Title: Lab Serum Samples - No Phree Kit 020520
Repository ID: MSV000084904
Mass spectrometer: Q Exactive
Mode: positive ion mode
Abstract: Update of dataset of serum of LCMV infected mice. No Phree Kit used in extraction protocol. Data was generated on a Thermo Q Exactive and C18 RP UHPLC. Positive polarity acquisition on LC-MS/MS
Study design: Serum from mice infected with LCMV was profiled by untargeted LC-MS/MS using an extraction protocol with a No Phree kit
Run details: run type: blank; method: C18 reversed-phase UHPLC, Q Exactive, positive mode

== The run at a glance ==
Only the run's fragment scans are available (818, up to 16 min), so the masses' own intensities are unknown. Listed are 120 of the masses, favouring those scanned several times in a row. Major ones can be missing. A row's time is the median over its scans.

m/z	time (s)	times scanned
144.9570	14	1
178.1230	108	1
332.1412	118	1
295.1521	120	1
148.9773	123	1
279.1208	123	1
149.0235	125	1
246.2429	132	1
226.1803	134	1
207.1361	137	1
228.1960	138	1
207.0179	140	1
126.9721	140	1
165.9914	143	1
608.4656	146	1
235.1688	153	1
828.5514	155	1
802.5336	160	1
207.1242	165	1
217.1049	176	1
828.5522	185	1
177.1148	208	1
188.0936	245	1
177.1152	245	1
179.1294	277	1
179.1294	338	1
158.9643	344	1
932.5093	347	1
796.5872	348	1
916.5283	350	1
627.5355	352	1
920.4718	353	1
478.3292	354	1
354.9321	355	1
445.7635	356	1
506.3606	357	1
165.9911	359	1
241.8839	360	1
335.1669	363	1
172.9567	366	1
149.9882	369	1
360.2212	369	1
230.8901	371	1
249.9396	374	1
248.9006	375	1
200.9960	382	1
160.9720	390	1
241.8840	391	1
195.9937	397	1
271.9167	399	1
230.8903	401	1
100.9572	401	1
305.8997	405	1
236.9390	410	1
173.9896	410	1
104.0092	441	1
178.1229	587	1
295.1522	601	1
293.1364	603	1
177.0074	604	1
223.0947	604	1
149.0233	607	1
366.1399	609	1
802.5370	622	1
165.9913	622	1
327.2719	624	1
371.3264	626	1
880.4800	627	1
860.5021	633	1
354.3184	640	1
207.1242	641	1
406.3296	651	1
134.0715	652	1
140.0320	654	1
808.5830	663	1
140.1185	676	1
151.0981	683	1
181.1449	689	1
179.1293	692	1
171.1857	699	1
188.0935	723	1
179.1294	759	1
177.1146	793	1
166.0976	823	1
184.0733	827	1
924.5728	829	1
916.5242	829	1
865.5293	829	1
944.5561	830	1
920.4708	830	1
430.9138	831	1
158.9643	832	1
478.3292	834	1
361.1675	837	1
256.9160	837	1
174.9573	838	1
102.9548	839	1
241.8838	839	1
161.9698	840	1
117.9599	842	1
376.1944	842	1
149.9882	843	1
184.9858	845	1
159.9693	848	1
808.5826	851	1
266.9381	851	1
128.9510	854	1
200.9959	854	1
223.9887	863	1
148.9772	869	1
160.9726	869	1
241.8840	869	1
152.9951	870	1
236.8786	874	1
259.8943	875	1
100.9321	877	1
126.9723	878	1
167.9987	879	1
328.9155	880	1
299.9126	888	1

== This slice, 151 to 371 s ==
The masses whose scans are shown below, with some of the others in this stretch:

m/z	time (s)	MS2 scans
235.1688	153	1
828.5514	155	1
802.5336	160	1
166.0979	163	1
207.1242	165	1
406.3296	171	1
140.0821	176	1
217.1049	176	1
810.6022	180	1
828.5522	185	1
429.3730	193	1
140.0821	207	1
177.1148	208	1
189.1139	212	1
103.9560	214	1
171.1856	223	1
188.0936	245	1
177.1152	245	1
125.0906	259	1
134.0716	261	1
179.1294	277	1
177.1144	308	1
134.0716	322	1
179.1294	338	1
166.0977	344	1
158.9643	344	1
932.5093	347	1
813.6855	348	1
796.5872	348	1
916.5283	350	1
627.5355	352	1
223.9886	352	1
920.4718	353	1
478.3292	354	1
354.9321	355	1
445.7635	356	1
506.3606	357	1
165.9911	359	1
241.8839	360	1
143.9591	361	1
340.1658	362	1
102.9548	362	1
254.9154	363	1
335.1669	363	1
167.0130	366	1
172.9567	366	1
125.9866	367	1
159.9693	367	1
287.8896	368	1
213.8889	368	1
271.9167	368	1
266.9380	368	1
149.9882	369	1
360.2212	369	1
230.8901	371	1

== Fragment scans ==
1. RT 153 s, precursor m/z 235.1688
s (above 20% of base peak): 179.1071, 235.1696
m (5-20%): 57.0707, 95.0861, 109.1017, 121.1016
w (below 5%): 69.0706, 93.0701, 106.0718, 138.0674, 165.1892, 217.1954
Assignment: C15H23O2+; most likely C15H22O2 as [M+H]+. No structure assigned.
Chance of each structure for C15H22O2 [M+H]+: 3,5-Ditert-butyl-4-hydroxybenzaldehyde, CC(C)(C)c1cc(C=O)cc(C(C)(C)C)c1O, p=21% | 3,5-Di-tert-butylsalicylaldehyde, CC(C)(C)c1cc(C=O)c(O)c(C(C)(C)C)c1, p=13% | 3,5-Di-tert-butylbenzoic acid, CC(C)(C)c1cc(C(=O)O)cc(C(C)(C)C)c1, p=4% | something else, p=62%

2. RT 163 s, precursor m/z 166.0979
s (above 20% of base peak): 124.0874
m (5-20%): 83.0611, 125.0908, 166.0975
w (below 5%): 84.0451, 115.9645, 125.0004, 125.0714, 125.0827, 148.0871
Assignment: C8H12N3O+; most likely C8H11N3O as [M+H]+. No structure assigned. Class: Organonitrogen compounds.

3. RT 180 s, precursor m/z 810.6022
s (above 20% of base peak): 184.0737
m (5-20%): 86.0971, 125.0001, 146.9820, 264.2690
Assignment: C46H85NO8P+; most likely C46H84NO8P as [M+H]+. No structure assigned. Class: Glycerophospholipids.

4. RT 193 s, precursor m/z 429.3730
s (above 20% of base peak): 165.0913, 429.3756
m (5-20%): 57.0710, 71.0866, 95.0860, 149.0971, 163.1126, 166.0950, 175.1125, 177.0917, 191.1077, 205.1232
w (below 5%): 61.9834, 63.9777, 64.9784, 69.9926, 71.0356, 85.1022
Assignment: Composition C29H49O2+; not identified further. Class: Prenol lipids.
Chance of each structure for C29H48O2 [M+H]+: Cc1c(C)c2c(c(C)c1O)CCC(C)(C=CCC(C)CCCC(C)CCCC(C)C)O2, p=26% | something else, p=74%

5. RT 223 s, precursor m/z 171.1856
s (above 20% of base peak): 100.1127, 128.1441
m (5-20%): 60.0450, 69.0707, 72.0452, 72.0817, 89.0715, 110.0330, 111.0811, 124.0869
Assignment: Composition C10H23N2+; not identified further.

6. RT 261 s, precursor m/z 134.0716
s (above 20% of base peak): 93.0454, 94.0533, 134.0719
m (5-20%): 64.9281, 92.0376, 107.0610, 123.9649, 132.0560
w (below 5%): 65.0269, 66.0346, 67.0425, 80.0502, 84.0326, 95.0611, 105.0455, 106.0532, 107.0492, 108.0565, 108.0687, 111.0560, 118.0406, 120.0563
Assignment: Composition C7H8N3+; not identified further.

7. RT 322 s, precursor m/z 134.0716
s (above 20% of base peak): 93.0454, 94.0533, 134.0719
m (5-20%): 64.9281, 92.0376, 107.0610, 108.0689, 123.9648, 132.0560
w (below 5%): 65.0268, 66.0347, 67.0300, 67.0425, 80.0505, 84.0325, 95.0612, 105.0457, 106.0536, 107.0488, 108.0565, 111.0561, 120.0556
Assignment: Composition C7H8N3+; not identified further.

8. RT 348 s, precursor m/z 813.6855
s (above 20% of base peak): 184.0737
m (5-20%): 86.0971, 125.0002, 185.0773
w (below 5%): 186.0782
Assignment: sphingomyelin; SM 42:2;O2; C47H93N2O6P; [M+H]+.

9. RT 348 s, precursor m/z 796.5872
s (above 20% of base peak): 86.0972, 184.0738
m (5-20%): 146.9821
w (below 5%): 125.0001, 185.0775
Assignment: Best ion formula, uncertain: C45H83NO8P+.

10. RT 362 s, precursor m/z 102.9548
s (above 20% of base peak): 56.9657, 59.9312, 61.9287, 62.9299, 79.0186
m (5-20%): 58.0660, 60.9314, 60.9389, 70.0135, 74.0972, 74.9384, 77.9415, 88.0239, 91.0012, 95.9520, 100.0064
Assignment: Likely inorganic or metal-containing ion.

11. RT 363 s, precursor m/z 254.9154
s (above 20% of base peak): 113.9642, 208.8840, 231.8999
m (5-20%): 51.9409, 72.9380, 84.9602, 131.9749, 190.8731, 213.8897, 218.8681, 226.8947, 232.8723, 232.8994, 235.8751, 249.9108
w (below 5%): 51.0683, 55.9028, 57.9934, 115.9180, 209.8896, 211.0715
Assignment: Likely inorganic or metal-containing ion.

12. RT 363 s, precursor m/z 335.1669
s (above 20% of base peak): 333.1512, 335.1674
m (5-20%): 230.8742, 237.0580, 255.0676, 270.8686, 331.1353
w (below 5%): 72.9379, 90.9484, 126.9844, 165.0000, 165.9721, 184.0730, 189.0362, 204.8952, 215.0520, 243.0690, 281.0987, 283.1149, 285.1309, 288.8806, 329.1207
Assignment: Reads as iron adduct ion (FeC18H31O2+). A better scan would help confirm this.

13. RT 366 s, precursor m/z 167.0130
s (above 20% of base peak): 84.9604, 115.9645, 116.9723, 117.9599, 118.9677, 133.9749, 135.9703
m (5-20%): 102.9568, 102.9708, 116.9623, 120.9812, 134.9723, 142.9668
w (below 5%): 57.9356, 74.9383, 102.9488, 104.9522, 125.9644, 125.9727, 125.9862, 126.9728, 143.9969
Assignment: Likely inorganic or metal-containing ion.

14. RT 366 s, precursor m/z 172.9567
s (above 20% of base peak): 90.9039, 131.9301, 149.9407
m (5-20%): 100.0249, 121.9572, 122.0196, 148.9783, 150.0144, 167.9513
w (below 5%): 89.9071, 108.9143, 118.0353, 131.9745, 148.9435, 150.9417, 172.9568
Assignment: Likely inorganic or metal-containing ion.

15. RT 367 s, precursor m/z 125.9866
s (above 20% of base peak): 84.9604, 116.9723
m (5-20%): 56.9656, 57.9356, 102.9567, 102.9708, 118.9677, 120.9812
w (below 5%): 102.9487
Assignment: Likely inorganic or metal-containing ion.

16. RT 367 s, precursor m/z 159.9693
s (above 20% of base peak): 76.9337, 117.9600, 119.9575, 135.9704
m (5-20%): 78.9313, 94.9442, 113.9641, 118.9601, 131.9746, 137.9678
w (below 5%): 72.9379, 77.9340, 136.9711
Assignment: Likely inorganic or metal-containing ion.

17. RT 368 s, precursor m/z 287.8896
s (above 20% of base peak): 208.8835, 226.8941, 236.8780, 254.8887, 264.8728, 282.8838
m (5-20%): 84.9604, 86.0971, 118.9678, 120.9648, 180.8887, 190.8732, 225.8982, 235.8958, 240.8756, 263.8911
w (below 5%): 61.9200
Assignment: Likely inorganic or metal-containing ion.

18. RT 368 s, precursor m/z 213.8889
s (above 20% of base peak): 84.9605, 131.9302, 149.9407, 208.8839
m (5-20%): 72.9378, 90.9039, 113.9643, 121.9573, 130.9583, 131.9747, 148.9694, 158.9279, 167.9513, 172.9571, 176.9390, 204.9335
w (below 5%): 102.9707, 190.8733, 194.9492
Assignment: Likely inorganic or metal-containing ion.

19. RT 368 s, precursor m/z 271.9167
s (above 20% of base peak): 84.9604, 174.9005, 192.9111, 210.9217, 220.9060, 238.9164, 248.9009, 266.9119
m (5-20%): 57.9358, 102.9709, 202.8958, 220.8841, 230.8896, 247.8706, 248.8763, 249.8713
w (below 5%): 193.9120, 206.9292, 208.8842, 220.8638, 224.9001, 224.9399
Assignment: Likely inorganic or metal-containing ion.

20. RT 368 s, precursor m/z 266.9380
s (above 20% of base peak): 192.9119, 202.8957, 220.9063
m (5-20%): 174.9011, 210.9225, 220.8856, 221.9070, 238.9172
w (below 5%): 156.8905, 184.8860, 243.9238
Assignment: Likely inorganic or metal-containing ion.

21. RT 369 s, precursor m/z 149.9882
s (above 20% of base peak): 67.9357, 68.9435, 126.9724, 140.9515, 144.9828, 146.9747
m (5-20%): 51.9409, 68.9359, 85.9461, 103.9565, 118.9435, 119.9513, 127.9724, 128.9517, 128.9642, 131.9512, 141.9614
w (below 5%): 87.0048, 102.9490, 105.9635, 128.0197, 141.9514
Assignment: Likely inorganic or metal-containing ion.

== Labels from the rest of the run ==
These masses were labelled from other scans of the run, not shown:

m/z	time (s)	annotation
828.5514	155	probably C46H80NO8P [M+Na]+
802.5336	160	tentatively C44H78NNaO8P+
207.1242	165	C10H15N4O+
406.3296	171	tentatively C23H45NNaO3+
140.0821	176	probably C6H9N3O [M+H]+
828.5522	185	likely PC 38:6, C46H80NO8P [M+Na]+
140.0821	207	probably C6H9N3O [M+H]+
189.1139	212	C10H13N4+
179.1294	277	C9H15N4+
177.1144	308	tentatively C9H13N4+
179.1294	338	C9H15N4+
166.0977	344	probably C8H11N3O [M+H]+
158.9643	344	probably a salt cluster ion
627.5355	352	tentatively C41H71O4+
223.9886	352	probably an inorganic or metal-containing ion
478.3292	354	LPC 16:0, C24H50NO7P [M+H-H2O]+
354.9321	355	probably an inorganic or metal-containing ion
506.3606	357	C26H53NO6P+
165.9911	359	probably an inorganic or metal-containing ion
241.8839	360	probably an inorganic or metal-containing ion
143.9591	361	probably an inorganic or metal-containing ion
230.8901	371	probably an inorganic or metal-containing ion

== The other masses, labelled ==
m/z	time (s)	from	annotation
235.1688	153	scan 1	probably C15H22O2 [M+H]+
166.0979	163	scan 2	probably C8H11N3O [M+H]+
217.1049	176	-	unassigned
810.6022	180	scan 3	probably C46H84NO8P [M+H]+
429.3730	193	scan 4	C29H49O2+
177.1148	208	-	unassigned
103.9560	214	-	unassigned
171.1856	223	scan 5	C10H23N2+
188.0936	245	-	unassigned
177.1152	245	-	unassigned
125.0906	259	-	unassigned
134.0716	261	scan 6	C7H8N3+
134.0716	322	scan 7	C7H8N3+
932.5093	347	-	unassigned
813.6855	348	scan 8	SM 42:2;O2, C47H93N2O6P [M+H]+
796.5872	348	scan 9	tentatively C45H83NO8P+
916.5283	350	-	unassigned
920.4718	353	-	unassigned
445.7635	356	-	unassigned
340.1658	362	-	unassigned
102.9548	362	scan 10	probably an inorganic or metal-containing ion
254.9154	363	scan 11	probably an inorganic or metal-containing ion
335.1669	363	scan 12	probably an iron adduct ion
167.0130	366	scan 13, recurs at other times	probably an inorganic or metal-containing ion (perhaps background, or a peak's tail)
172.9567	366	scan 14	probably an inorganic or metal-containing ion
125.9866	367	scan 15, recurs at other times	probably an inorganic or metal-containing ion (perhaps background, or a peak's tail)
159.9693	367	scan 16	probably an inorganic or metal-containing ion
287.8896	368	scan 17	probably an inorganic or metal-containing ion
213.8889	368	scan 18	probably an inorganic or metal-containing ion
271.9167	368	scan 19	probably an inorganic or metal-containing ion
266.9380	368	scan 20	probably an inorganic or metal-containing ion
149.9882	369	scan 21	probably an inorganic or metal-containing ion
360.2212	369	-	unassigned